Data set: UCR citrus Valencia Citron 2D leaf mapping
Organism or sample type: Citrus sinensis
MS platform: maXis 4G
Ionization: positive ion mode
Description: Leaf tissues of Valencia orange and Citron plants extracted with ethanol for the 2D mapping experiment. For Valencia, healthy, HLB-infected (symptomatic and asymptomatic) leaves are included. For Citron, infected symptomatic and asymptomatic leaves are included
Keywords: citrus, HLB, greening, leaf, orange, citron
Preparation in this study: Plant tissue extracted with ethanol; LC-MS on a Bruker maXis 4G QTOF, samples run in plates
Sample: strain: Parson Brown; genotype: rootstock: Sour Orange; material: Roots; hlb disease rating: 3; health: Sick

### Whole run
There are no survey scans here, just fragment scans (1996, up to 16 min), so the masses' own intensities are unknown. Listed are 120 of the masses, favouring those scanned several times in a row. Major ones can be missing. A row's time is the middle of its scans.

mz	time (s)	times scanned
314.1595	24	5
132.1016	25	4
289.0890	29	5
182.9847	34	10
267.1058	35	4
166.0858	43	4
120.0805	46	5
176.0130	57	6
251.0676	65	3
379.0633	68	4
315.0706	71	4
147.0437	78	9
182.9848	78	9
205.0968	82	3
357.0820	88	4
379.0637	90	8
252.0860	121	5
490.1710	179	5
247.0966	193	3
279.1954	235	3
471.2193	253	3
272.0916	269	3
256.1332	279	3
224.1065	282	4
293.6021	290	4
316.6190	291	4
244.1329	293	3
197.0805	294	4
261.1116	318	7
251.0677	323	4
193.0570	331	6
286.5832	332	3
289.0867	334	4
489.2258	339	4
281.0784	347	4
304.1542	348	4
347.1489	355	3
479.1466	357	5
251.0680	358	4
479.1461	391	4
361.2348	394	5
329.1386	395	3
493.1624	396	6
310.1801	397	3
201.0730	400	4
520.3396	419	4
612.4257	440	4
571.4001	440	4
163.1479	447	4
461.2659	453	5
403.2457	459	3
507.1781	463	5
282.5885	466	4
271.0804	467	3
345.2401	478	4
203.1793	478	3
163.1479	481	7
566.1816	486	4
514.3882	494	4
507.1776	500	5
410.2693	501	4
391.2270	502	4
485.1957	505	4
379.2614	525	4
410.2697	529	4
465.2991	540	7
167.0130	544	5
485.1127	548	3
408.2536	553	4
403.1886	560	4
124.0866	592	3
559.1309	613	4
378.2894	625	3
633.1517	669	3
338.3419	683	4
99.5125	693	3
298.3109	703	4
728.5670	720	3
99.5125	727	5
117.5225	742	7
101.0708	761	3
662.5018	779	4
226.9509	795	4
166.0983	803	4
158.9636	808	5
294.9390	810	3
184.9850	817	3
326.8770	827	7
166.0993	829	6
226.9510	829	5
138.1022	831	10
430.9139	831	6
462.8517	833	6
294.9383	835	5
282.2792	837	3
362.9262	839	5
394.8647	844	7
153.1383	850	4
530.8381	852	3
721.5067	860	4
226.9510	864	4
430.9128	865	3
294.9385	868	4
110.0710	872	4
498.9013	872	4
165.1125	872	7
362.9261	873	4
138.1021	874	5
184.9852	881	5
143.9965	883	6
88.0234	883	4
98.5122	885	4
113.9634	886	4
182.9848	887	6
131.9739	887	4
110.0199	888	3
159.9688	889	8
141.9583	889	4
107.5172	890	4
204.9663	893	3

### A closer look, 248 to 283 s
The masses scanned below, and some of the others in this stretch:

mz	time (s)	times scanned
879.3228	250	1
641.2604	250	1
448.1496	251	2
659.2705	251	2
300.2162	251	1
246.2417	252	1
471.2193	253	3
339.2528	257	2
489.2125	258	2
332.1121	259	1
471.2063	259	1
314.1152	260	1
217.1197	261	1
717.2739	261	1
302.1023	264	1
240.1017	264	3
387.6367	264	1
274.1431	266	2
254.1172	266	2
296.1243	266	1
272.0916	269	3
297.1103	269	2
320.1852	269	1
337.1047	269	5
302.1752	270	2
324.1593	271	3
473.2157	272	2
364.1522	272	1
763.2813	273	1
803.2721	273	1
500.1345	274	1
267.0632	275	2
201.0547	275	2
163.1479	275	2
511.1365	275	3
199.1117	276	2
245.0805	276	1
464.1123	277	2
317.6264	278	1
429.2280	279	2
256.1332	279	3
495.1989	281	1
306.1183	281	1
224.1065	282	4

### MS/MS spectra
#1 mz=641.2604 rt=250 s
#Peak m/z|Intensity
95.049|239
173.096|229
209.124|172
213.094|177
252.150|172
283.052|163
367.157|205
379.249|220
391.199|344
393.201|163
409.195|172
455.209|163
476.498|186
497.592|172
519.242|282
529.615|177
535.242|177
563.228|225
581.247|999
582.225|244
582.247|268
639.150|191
Tentative composition C35H37N4O8+.
Peaks:
582.225 C33H32N3O7+ (C2H5NO lost)
563.228 C33H31N4O5+ (C2H6O3 lost)
393.201 C20H29N2O6+
252.150 C16H18N3+
209.124 C6H17N4O4+
173.096 C12H13O+
95.049 C6H7O+

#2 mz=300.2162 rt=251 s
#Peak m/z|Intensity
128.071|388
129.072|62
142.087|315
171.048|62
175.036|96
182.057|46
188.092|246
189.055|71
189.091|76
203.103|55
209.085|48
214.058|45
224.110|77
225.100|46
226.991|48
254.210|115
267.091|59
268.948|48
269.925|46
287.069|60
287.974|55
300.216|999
Ion C16H30NO4+, likely [M+H]+ of C16H29NO4; structure open.

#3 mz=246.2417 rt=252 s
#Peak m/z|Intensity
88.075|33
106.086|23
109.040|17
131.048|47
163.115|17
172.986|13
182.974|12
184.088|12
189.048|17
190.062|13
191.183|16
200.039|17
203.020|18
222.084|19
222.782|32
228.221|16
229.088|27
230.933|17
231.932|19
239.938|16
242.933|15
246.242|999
Tentative composition C14H32NO2+. This scan alone may not settle the call.

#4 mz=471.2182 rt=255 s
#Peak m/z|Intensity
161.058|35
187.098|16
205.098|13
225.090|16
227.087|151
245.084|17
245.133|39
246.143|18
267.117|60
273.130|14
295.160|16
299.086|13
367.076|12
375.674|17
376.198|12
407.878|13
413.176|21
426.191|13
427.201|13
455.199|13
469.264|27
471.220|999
Tentative composition C21H36NaO10+. This scan alone may not settle the call.
Peaks:
471.220 C21H36NaO10+ precursor
413.176 C18H30NaO9+ (C3H6O lost)
273.130 C11H22NaO6+ (C10H14O4 lost)
245.133 C19H17+
245.084 C7H17O9+
227.087 C9H16NaO5+
187.098 C9H15O4+

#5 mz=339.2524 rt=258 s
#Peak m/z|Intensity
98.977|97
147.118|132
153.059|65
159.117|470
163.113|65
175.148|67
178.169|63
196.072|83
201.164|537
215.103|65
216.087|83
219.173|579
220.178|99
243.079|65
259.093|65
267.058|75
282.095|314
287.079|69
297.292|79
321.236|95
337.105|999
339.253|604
Tentative composition C20H35O4+.

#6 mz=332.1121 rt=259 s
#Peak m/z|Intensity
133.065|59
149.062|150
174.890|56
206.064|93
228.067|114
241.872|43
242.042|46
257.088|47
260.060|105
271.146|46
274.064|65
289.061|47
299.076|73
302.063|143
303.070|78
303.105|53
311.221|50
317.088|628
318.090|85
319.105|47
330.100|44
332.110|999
Ion C17H18NO6+, likely [M+H]+ of C17H17NO6; structure open. Likely class: Quinolines and derivatives. This scan alone may not settle the call.
Peaks:
332.110 C17H18NO6+ precursor
302.063 C15H12NO6+ (C2H6 lost)
228.067 C13H10NO3+ (C4H8O3 lost)
133.065 C9H9O+ (C8H9NO5 lost)

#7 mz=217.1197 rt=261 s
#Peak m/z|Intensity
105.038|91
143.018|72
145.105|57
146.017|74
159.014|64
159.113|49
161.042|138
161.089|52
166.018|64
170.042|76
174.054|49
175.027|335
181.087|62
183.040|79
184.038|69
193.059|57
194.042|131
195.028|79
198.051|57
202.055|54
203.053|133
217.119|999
Composition C12H18NaO2+; not identified further. Another ion of the same compound would help confirm this.

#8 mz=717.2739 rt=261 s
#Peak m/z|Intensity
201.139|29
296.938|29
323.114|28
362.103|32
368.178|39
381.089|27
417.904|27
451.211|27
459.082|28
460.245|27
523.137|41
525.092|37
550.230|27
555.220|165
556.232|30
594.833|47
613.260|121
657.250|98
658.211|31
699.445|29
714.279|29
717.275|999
Tentative composition C34H46NaO15+.
Chance of each structure for C34H46O15 [M+Na]+:
Nomilin glucoside, CC(=O)OC1CC(=O)OC(C)(C)C2CC(=O)C3(C)C(CCC(C)(C(OC4OC(CO)C(O)C(O)C4O)c4ccoc4)C34OC4C(=O)O)C12C (0.18)
CC(=O)OC(CC(=O)O)C1(C)C(C(C)(C)OC2OC(CO)C(O)C(O)C2O)CC(=O)C2(C)C1CCC1(C)C(c3ccoc3)OC(=O)C3OC312 (0.03)
not listed (0.79)
Peaks:
717.275 C34H46NaO15+ precursor
657.250 C32H42NaO13+ (C2H4O2 lost)
555.220 C28H36NaO10+ (C6H10O5 lost)
525.092 C22H21O15+ (C12H25Na lost)
523.137 C22H28NaO13+ (C12H18O2 lost)
323.114 C16H19O7+

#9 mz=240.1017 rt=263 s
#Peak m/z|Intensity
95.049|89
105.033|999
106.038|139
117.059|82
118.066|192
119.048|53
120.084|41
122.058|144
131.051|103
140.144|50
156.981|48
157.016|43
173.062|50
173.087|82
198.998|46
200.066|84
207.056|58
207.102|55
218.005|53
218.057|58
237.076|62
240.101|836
Ion C15H14NO2+, likely [M+H]+ of C15H13NO2; structure open. This scan alone may not settle the call.
Chance of each structure for C15H13NO2 [M+H]+:
n-(2-oxo-2-phenylethyl)benzamide, O=C(CNC(=O)c1ccccc1)c1ccccc1 (0.05)
N-(2,6-dimethyl-4-oxocyclohexa-2,5-dien-1-ylidene)benzamide, CC1=CC(=O)C=C(C)C1=NC(=O)c1ccccc1 (0.05)
not listed (0.90)
Peaks:
240.101 C15H14NO2+ precursor
119.048 C8H7O+ (C7H7NO lost)
118.066 C8H8N+ (C7H6O2 lost)
105.033 C7H5O+ (C8H9NO lost)
95.049 C6H7O+ (C9H7NO lost)

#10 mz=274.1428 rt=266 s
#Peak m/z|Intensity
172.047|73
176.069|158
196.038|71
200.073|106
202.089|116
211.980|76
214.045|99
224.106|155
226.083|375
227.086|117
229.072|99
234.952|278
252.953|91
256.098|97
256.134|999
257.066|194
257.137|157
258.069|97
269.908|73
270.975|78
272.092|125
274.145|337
Composition C16H20NO3+; not identified further. This scan alone may not settle the call.

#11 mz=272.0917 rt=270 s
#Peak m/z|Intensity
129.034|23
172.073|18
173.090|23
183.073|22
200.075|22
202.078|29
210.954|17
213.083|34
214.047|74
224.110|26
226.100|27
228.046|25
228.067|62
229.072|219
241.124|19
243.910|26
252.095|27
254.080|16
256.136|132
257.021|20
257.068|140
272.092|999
Composition C15H14NO4+; not identified further. This scan alone may not settle the call.
Chance of each structure for C15H13NO4 [M+H]+:
Pummeline, COc1cc(O)c2c(=O)c3ccc(O)cc3n(C)c2c1 (0.11)
3,6-dimethoxy-2-methyl-9H-carbazole-1,4-dione, COC1=C(C)C(=O)c2[nH]c3ccc(OC)cc3c2C1=O (0.05)
1,5-dihydroxy-3-methoxy-10-methylacridin-9-one, COc1cc(O)c2c(=O)c3cccc(O)c3n(C)c2c1 (0.05)
1-hydroxy-3,7-dimethoxy-10H-acridin-9-one, COc1cc(O)c2c(=O)c3cc(OC)ccc3[nH]c2c1 (0.05)
not listed (0.74)
Peaks:
272.092 C15H14NO4+ precursor
254.080 C15H12NO3+ (H2O lost)
228.067 C13H10NO3+ (C2H4O lost)
129.034 C9H5O+ (C6H9NO3 lost)

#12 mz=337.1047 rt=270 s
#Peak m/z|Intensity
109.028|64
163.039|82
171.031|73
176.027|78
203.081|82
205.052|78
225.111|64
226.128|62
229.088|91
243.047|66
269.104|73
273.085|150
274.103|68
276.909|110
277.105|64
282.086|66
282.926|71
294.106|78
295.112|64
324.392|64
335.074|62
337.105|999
Tentative composition C18H18NaO5+. Another ion of the same compound would help confirm this.

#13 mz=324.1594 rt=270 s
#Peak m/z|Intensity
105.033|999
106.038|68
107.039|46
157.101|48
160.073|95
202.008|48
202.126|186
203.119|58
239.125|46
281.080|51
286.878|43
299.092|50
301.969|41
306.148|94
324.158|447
Tentative composition C20H22NO3+. This scan alone may not settle the call.
Peaks:
324.158 C20H22NO3+ precursor
306.148 C20H20NO2+ (H2O lost)
157.101 C12H13+ (C8H9NO3 lost)
105.033 C7H5O+

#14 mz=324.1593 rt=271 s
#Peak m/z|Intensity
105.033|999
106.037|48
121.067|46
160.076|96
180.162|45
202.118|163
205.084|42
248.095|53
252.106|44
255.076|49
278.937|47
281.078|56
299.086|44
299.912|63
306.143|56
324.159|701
Ion C18H23NNaO3+, likely [M+Na]+ of C18H23NO3; structure open. Another ion of the same compound would help confirm this.
Peaks:
324.159 C18H23NNaO3+ precursor
306.143 C18H21NNaO2+ (H2O lost)
160.076 C10H10NO+ (C8H13NaO2 lost)
105.033 C7H5O+

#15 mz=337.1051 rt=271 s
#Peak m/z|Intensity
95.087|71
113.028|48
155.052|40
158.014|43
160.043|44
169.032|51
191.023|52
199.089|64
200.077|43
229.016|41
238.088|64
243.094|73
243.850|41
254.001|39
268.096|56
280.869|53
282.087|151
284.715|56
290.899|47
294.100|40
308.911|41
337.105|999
Tentative composition C18H18NaO5+. Another ion of the same compound would help confirm this.

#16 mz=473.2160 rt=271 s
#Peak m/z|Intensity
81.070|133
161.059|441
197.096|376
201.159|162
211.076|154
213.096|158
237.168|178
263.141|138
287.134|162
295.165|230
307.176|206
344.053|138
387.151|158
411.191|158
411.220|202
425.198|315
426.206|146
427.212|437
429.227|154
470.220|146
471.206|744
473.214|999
Tentative composition C24H34NaO8+. This scan alone may not settle the call.

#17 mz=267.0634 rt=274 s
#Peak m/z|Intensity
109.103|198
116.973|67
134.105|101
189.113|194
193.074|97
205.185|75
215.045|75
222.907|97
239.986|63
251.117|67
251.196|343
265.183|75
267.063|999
Tentative composition C14H12NaO4+. Another ion of the same compound would help confirm this.

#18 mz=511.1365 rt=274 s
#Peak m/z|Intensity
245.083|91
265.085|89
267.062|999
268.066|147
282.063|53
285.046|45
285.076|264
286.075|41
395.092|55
Tentative composition C28H24NaO8+.
Peaks:
395.092 C25H15O5+
285.076 C16H13O5+
267.062 C14H12NaO4+
245.083 C14H13O4+

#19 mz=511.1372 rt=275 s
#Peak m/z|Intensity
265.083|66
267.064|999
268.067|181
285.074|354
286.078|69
Tentative composition C28H24NaO8+.
Peaks:
265.083 C15H14NaO3+

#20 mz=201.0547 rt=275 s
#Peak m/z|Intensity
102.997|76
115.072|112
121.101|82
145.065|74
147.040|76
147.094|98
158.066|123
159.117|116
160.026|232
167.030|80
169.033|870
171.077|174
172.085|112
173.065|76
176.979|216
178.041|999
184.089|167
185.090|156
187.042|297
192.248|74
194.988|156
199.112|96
Formula: undetermined. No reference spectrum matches.

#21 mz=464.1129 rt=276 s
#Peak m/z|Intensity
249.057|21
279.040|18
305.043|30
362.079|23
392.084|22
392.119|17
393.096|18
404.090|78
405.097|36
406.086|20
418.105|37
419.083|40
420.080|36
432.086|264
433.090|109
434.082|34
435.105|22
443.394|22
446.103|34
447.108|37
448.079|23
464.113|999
Mass differences fit H2O to 446.103, CH4O to 432.086, CH2O2 to 418.105, C2H4O2 to 404.090. Candidate ion formulas, none certain: C20H22N3O8S+, score 0.66. Top candidate: [M+H]+ of C20H21N3O8S. Assuming C20H22N3O8S+: assigned ions: 448.079 C19H18N3O8S+, 446.103 C20H20N3O7S+, 432.086 C19H18N3O7S+, 418.105 C19H20N3O6S+, 404.090 C18H18N3O6S+, 392.119 C19H22NO6S+, 392.084 C20H14N3O6+, 249.057 C13H13O3S+. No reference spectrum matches.

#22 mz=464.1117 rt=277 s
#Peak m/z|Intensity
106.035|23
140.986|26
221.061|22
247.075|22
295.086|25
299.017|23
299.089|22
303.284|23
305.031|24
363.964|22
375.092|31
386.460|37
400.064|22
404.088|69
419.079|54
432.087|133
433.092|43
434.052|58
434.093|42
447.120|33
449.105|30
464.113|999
Mass differences fit CH4O to 432.087, C2H4O2 to 404.088. Formula: undetermined. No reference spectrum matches.

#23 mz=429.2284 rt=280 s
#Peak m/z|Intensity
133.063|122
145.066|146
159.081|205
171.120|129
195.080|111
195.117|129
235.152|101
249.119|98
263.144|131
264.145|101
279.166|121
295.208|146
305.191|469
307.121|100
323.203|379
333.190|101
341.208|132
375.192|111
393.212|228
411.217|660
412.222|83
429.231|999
Tentative composition C25H33O6+.
Peaks:
429.231 C25H33O6+ precursor
411.217 C25H31O5+ (H2O lost)
375.192 C25H27O3+ (3 H2O lost)
341.208 C22H29O3+ (C3H4O3 lost)
323.203 C22H27O2+ (C3H6O4 lost)
305.191 C22H25O+ (C3H8O5 lost)
295.208 C21H27O+ (C4H6O5 lost)
263.144 C19H19O+ (C6H14O5 lost)
235.152 C11H23O5+ (C14H10O lost)
195.117 C15H15+
195.080 C14H11O+
159.081 C11H11O+
145.066 C10H9O+

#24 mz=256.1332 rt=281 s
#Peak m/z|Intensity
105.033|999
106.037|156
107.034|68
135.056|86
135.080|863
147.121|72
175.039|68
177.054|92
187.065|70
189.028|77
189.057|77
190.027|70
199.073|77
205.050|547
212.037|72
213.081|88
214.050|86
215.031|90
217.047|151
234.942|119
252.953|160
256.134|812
Tentative composition C16H18NO2+.
Peaks:
256.134 C16H18NO2+ precursor
199.073 C13H11O2+ (C3H7N lost)
135.080 C9H11O+ (C7H7NO lost)
105.033 C7H5O+ (C9H13NO lost)

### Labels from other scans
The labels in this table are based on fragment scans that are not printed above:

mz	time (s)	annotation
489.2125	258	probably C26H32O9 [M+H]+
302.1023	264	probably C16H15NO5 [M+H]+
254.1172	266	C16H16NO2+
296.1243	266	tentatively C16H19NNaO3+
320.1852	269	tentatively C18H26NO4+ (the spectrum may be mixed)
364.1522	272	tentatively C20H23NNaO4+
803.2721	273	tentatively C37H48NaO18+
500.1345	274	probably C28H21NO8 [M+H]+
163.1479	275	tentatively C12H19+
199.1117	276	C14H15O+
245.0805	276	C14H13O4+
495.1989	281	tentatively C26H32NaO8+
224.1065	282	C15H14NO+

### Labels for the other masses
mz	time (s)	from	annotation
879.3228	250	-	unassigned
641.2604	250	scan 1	tentatively C35H37N4O8+
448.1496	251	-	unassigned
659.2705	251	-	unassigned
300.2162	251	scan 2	probably C16H29NO4 [M+H]+
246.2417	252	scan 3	tentatively C14H32NO2+
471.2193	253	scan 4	tentatively C21H36NaO10+
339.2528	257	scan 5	tentatively C20H35O4+
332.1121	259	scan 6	probably C17H17NO6 [M+H]+
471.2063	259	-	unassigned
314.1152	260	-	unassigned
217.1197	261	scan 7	probably C12H18NaO2+
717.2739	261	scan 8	tentatively C34H46NaO15+
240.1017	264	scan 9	probably C15H13NO2 [M+H]+
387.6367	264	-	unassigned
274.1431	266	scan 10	probably C16H20NO3+
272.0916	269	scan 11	probably C15H14NO4+
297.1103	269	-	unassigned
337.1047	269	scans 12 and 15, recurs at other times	tentatively C18H18NaO5+ (perhaps background, or a peak's tail)
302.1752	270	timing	probably [M+H]+ of the molecule that gives 324.1593 (C18H23NO3)
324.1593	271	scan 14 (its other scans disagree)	probably C18H23NO3 [M+Na]+
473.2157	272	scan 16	tentatively C24H34NaO8+
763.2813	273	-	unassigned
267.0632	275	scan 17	tentatively C14H12NaO4+
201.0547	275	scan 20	unassigned
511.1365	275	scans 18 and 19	tentatively C28H24NaO8+
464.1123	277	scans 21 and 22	unassigned
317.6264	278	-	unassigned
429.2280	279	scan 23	tentatively C25H33O6+
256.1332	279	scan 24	tentatively C16H18NO2+
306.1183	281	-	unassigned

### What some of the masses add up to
- At 271 s, 2 masses probably come from one molecule, C18H23NO3: 324.1593 [M+Na]+ and 302.1752 [M+H]+.